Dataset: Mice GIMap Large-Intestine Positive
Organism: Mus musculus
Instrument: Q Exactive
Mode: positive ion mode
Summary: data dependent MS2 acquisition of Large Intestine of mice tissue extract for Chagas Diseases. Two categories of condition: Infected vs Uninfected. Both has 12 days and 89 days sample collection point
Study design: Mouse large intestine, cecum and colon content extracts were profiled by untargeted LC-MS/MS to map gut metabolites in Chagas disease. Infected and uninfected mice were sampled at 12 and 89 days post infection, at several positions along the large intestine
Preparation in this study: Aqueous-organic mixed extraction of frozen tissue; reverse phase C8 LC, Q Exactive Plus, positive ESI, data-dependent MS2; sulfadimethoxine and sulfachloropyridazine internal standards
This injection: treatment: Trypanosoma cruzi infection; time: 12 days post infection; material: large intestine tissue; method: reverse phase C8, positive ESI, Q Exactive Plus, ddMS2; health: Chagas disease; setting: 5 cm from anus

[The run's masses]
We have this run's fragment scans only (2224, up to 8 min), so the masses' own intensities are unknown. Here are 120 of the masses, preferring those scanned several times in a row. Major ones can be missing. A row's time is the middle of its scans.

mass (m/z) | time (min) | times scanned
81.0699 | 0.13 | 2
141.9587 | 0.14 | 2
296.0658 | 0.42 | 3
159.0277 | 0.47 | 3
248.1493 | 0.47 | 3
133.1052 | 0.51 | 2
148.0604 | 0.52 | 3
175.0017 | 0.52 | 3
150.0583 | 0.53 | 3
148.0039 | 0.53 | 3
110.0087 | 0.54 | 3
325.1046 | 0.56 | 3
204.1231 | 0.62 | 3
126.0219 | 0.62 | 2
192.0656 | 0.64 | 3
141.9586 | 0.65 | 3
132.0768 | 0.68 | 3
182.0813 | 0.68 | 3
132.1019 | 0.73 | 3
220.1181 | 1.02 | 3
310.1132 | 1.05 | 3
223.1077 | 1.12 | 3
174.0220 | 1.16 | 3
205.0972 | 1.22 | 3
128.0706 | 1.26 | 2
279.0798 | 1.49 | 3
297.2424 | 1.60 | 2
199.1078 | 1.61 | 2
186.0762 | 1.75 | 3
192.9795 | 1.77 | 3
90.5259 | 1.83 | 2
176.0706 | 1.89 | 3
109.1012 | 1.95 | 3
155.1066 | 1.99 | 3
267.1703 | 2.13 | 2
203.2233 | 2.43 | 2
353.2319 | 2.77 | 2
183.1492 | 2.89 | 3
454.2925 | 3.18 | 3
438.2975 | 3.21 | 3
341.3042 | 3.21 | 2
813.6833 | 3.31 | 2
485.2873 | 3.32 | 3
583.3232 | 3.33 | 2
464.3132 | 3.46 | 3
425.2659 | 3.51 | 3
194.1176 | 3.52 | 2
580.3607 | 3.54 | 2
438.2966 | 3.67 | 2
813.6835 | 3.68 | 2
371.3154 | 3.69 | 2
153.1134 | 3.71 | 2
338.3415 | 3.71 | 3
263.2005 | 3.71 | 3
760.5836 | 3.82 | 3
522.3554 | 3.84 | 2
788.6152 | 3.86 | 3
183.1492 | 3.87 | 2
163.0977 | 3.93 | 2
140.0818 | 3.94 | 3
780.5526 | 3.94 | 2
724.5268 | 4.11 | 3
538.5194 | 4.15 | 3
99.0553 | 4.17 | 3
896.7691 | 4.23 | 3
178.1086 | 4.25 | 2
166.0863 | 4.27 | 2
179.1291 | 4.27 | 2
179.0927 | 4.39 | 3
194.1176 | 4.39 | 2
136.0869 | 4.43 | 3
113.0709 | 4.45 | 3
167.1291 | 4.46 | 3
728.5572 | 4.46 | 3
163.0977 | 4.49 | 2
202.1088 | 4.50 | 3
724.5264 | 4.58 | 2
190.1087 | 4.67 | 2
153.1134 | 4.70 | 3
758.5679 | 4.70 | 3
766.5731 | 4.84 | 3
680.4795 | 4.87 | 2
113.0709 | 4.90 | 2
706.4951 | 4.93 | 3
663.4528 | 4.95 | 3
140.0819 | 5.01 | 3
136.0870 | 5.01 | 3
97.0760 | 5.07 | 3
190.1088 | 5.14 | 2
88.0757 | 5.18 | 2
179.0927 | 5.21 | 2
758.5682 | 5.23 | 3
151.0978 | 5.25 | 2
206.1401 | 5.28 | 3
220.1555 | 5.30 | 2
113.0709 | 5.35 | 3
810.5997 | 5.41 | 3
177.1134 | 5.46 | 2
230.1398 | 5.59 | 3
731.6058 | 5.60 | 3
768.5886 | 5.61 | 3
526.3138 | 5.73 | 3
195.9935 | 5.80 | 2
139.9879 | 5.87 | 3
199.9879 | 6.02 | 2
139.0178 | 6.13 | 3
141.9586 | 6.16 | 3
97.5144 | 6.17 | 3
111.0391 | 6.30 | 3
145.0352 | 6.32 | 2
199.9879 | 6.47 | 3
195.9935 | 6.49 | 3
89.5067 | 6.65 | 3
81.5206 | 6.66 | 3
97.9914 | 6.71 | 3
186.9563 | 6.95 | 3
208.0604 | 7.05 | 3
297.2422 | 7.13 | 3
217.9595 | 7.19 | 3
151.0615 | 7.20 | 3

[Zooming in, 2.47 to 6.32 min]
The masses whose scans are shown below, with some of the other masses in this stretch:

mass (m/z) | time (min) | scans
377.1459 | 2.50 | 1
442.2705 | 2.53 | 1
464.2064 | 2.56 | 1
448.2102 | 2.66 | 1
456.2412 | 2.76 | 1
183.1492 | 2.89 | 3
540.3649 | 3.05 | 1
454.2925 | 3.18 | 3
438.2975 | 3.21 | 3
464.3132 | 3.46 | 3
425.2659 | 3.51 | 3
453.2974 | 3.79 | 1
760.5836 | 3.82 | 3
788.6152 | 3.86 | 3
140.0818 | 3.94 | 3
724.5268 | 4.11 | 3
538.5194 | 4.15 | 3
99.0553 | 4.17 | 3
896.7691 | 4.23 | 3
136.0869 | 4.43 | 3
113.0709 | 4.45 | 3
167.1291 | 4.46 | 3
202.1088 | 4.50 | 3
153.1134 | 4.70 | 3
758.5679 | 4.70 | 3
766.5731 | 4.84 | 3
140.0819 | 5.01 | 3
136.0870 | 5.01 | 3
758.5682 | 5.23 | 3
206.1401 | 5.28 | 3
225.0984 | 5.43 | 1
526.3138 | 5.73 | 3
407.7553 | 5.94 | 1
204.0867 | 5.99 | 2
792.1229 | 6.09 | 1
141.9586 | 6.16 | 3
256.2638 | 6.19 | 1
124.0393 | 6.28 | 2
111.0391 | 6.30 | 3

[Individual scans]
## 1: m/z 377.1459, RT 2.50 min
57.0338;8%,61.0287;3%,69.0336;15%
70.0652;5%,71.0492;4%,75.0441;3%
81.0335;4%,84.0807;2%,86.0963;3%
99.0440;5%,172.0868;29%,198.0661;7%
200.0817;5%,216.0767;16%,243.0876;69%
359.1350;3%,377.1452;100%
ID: Riboflavin, C17H20N4O6, [M+H]+, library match (level 2). SMILES Cc1cc2nc3c(=O)[nH]c(=O)nc-3n(CC(O)C(O)C(O)CO)c2cc1C.
Peak formulas, by exact mass: 57.0338 C3H5O+; 61.0287 C2H5O2+; 69.0336 C4H5O+; 71.0492 C4H7O+; 75.0441 C3H7O2+; 81.0335 C5H5O+; 99.0440 C5H7O2+; 172.0868 C10H10N3+; 198.0661 C11H8N3O+ (loss of C6H13NO5); 200.0817 C11H10N3O+ (loss of C6H11NO5); 216.0767 C11H10N3O2+ (loss of C6H11NO4); 243.0876 C12H11N4O2+ from *n1c2nc(=O)[nH]c(=O)c-2nc2cc(C)c(C)cc21; 359.1350 C17H19N4O5+ (loss of H2O); 377.1452 C17H21N4O6+ precursor

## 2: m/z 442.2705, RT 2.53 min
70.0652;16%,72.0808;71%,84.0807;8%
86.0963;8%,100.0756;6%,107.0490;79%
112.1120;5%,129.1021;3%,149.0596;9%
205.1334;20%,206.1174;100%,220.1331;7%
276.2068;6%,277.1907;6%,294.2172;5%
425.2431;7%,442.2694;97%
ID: Likely formula C25H35N3O4 ([M+H]+, ion C25H36N3O4+). (p = 0.98). Class: Phenols.
Peak formulas, by exact mass: 70.0652 C4H8N+; 72.0808 C4H10N+; 84.0807 C5H10N+; 86.0963 C5H12N+; 100.0756 C5H10NO+; 107.0490 C7H7O+; 112.1120 C7H14N+; 149.0596 C9H9O2+; 205.1334 C12H17N2O+; 206.1174 C12H16NO2+; 220.1331 C13H18NO2+; 276.2068 C16H26N3O+ (loss of C9H10O3); 277.1907 C16H25N2O2+ (loss of C9H11NO2); 294.2172 C16H28N3O2+ (loss of C9H8O2); 425.2431 C25H33N2O4+ (loss of NH3); 442.2694 C25H36N3O4+ precursor
Structure candidates for C25H35N3O4 [M+H]+, most likely first: NCCCCN(CCCNC(=O)CCc1ccc(O)cc1)C(=O)CCc1ccc(O)cc1 (in silico) 0.17; O=C(CCc1ccc(O)cc1)NCCCCNCCCNC(=O)CCc1ccc(O)cc1 (in silico) 0.03; none of these 0.80

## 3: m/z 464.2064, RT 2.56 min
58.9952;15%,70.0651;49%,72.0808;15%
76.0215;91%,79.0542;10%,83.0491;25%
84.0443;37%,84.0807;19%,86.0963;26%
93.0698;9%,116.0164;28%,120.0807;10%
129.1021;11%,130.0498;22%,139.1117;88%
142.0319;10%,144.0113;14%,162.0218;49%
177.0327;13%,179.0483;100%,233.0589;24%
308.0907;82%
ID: Formula C19H33N3O8S, ion [M+H]+. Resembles 4-hydroxynonenal glutathione (CCCCCC(O)C(CC=O)SCC(NC(=O)CCC(N)C(=O)O)C(=O)NCC(=O)O) but not peak for peak; possibly an isomer.
Peak formulas, by exact mass: 76.0215 C2H6NS+; 83.0491 C5H7O+; 84.0443 C4H6NO+; 84.0807 C5H10N+; 86.0963 C5H12N+; 116.0164 C4H6NOS+; 130.0498 C5H8NO3+; 139.1117 C9H15O+; 162.0218 C5H8NO3S+; 308.0907 C10H18N3O6S+ (loss of C9H16O2)

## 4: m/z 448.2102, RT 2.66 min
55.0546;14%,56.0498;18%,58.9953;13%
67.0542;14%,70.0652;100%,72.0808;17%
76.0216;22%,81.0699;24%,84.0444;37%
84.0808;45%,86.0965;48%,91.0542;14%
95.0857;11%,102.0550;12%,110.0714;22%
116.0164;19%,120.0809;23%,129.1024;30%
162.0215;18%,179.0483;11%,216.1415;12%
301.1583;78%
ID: Tentative formulas, best first: C19H34N3O7S+ 0.11. Small ions: 129.1024 C6H13N2O+, 120.0809 C8H10N+, 110.0714 C5H8N3+, 102.0550 C4H8NO2+, 95.0857 C7H11+, 91.0542 C7H7+, 86.0965 C5H12N+, 84.0808 C5H10N+, 84.0444 C4H6NO+, 81.0699 C6H9+, 72.0808 C4H10N+, 70.0652 C4H8N+, 67.0542 C5H7+, 56.0498 C3H6N+, 55.0546 C4H7+. Possible markers: 120.0809 (phenylalanine immonium), 110.0714 (histidine immonium), 86.0965 (leucine or isoleucine immonium).

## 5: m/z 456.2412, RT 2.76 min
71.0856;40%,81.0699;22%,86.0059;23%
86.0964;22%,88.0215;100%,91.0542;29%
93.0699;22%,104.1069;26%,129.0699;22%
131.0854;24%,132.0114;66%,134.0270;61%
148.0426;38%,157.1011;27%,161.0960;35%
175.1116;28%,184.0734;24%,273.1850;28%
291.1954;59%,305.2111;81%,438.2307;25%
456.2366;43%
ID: The ion is C23H38NO6S+. This scan alone may not settle the call. (p = 0.93).
Peak formulas, by exact mass: 71.0856 C5H11+; 81.0699 C6H9+; 86.0059 C3H4NS+; 86.0964 C5H12N+; 88.0215 C3H6NS+; 91.0542 C7H7+; 93.0699 C7H9+; 104.1069 C5H14NO+; 129.0699 C10H9+; 131.0854 C10H11+; 132.0114 C4H6NO2S+; 134.0270 C4H8NO2S+; 148.0426 C5H10NO2S+; 157.1011 C12H13+; 161.0960 C11H13O+; 175.1116 C12H15O+; 273.1850 C18H25O2+ (loss of C5H13NO4S); 291.1954 C18H27O3+ (loss of C5H11NO3S); 305.2111 C19H29O3+ (loss of C4H9NO3S); 438.2307 C23H36NO5S+ (loss of H2O); 456.2366 C23H38NO6S+ precursor

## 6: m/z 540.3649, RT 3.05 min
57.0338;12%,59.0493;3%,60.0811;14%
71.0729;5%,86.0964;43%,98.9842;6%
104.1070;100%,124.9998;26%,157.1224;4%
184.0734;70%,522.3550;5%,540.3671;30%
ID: Likely formula C26H54NO8P ([M+H]+, ion C26H55NO8P+). (p = 0.95).
Peak formulas, by exact mass: 57.0338 C3H5O+; 60.0811 C3H10N+; 86.0964 C5H12N+; 98.9842 H4O4P+; 104.1070 C5H14NO+; 124.9998 C2H6O4P+; 157.1224 C9H17O2+; 184.0734 C5H15NO4P+; 522.3550 C26H53NO7P+ (loss of H2O); 540.3671 C26H55NO8P+ precursor

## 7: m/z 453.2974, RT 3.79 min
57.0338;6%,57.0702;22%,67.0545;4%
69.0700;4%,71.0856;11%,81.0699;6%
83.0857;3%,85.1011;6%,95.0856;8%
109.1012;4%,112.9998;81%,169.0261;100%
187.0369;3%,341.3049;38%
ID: Tentatively CCCCCCCCCCCCCCCCCC(=O)OCC(O)COP(=O)(O)OC or a related isomer (C22H45O7P, [M+H]+). (p = 0.65). Class: Glycerophospholipids.
Peak formulas, by exact mass: 57.0338 C3H5O+; 57.0702 C4H9+; 69.0700 C5H9+; 71.0856 C5H11+; 81.0699 C6H9+; 85.1011 C6H13+; 95.0856 C7H11+; 112.9998 CH6O4P+; 169.0261 C4H10O5P+; 341.3049 C21H41O3+ (loss of CH5O4P)

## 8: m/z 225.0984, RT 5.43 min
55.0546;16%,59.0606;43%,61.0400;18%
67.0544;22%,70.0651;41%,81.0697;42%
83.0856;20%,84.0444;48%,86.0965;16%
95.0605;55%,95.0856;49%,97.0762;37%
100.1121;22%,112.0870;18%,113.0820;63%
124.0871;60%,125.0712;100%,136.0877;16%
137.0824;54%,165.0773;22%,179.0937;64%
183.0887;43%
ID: Best ion formula, uncertain: C9H13N4O3+. (p = 0.71).
Peak formulas, by exact mass: 55.0546 C4H7+ (loss of C5H6N4O3); 59.0606 C2H7N2+ (loss of C7H6N2O3); 67.0544 C5H7+ (loss of C4H6N4O3); 70.0651 C4H8N+ (loss of C5H5N3O3); 81.0697 C6H9+ (loss of C3H4N4O3); 83.0856 C6H11+ (loss of C3H2N4O3); 84.0444 C4H6NO+ (loss of C5H7N3O2); 95.0605 C5H7N2+ (loss of C4H6N2O3); 95.0856 C7H11+ (loss of C2H2N4O3); 97.0762 C5H9N2+ (loss of C4H4N2O3); 112.0870 C5H10N3+ (loss of C4H3NO3); 113.0820 C4H9N4+ (loss of C5H4O3); 124.0871 C6H10N3+ (loss of C3H3NO3); 125.0712 C6H9N2O+ (loss of C3H4N2O2); 136.0877 C7H10N3+ (loss of C2H3NO3); 137.0824 C6H9N4+ (loss of C3H4O3); 165.0773 C7H9N4O+ (loss of C2H4O2); 179.0937 C8H11N4O+ (loss of CH2O2)

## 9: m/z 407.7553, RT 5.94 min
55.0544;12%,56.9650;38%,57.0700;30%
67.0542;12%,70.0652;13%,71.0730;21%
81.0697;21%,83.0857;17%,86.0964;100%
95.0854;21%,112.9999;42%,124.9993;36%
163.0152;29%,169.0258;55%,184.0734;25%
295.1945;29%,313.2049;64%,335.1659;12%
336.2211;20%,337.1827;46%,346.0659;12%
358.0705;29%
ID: Small ions: 95.0854 C7H11+, 86.0964 C5H12N+, 83.0857 C6H11+, 81.0697 C6H9+, 70.0652 C4H8N+, 67.0542 C5H7+, 57.0700 C4H9+, 55.0544 C4H7+.

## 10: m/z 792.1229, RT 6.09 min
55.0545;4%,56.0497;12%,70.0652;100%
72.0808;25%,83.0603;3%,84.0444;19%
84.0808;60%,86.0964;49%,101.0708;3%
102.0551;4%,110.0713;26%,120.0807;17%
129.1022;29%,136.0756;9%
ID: Small ions: 136.0756 C8H10NO+, 129.1022 C6H13N2O+, 120.0807 C8H10N+, 110.0713 C5H8N3+, 86.0964 C5H12N+, 84.0808 C5H10N+, 84.0444 C4H6NO+, 72.0808 C4H10N+, 70.0652 C4H8N+, 56.0497 C3H6N+. Possible markers: 120.0807 (phenylalanine immonium), 110.0713 (histidine immonium), 86.0964 (leucine or isoleucine immonium).

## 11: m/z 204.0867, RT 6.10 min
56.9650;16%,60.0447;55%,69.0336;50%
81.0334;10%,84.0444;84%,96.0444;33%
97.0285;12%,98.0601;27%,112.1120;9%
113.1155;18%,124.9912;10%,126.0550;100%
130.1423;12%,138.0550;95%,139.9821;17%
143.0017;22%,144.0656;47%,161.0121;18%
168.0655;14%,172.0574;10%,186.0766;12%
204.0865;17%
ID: The ion is C8H14NO5+. (p = 1.00).
Peak formulas, by exact mass: 60.0447 C2H6NO+ (loss of C6H8O4); 69.0336 C4H5O+ (loss of C4H9NO4); 81.0334 C5H5O+ (loss of C3H9NO4); 84.0444 C4H6NO+ (loss of C4H8O4); 96.0444 C5H6NO+ (loss of C3H8O4); 97.0285 C5H5O2+ (loss of C3H9NO3); 98.0601 C5H8NO+ (loss of C3H6O4); 126.0550 C6H8NO2+ (loss of C2H6O3); 138.0550 C7H8NO2+; 144.0656 C6H10NO3+ (loss of C2H4O2); 168.0655 C8H10NO3+ (loss of 2 H2O); 186.0766 C8H12NO4+ (loss of H2O); 204.0865 C8H14NO5+ precursor

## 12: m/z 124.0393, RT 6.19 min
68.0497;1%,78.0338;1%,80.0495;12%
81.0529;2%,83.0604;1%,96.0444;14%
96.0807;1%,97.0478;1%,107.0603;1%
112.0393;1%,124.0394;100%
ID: The ion is C6H6NO2+. (p = 1.00).
Peak formulas, by exact mass: 68.0497 C4H6N+ (loss of C2O2); 78.0338 C5H4N+ (loss of CH2O2); 80.0495 C5H6N+ (loss of CO2); 96.0444 C5H6NO+ (loss of CO); 124.0394 C6H6NO2+ precursor

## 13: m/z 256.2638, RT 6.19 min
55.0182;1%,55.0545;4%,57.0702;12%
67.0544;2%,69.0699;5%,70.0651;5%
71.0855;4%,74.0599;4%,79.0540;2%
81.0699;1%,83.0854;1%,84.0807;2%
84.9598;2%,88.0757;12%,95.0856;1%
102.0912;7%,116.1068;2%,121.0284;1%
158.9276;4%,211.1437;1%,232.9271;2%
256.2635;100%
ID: Likely formula C16H33NO ([M+H]+, ion C16H34NO+). (p = 0.90).
Peak formulas, by exact mass: 55.0182 C3H3O+; 55.0545 C4H7+; 57.0702 C4H9+ (loss of C12H25NO); 67.0544 C5H7+; 69.0699 C5H9+ (loss of C11H25NO); 70.0651 C4H8N+ (loss of C12H26O); 71.0855 C5H11+ (loss of C11H23NO); 74.0599 C3H8NO+ (loss of C13H26); 79.0540 C6H7+; 81.0699 C6H9+; 83.0854 C6H11+ (loss of C10H23NO); 84.0807 C5H10N+ (loss of C11H24O); 88.0757 C4H10NO+ (loss of C12H24); 95.0856 C7H11+; 102.0912 C5H12NO+ (loss of C11H22); 116.1068 C6H14NO+ (loss of C10H20); 256.2635 C16H34NO+ precursor
Structure candidates for C16H33NO [M+H]+, most likely first: Palmitamide, CCCCCCCCCCCCCCCC(N)=O 0.19; none of these 0.81

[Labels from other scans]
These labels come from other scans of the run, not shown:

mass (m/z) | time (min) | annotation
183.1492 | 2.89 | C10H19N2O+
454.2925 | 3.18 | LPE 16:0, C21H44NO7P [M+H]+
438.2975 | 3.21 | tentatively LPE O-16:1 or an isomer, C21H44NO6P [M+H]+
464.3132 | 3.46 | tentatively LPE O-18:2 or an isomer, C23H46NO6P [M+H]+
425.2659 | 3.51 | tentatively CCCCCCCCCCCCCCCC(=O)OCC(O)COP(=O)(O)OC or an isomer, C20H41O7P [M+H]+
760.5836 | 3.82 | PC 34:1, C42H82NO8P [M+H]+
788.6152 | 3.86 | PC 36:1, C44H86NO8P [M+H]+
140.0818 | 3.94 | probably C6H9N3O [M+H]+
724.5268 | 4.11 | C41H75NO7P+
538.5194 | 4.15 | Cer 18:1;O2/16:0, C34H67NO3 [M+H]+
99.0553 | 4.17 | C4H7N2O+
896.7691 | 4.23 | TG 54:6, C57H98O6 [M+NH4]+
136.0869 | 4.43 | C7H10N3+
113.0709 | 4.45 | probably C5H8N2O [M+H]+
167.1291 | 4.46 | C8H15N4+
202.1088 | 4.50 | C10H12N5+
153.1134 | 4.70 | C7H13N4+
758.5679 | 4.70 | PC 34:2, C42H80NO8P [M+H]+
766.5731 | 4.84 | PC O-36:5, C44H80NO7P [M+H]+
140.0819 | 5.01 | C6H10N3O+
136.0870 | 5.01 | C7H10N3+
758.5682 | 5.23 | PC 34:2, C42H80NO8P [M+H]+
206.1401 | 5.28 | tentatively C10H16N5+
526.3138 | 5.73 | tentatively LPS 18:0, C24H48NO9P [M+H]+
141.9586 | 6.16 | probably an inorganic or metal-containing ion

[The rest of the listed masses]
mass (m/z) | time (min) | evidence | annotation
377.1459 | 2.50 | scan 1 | putatively Riboflavin, C17H20N4O6 [M+H]+
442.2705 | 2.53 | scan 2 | probably C25H35N3O4 [M+H]+
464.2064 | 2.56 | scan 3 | tentatively 4-hydroxynonenal glutathione or an isomer, C19H33N3O8S [M+H]+
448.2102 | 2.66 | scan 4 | unassigned
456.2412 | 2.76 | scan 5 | probably C23H38NO6S+
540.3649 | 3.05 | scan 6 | probably C26H54NO8P [M+H]+
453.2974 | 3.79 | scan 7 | tentatively CCCCCCCCCCCCCCCCCC(=O)OCC(O)COP(=O)(O)OC or an isomer, C22H45O7P [M+H]+
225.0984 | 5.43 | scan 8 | tentatively C9H13N4O3+
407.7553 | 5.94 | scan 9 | unassigned
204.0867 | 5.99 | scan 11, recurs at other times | C8H14NO5+ (perhaps background, or a peak's tail)
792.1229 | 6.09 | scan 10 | unassigned
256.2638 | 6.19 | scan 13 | probably C16H33NO [M+H]+
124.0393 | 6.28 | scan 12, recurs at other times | C6H6NO2+ (perhaps background, or a peak's tail)
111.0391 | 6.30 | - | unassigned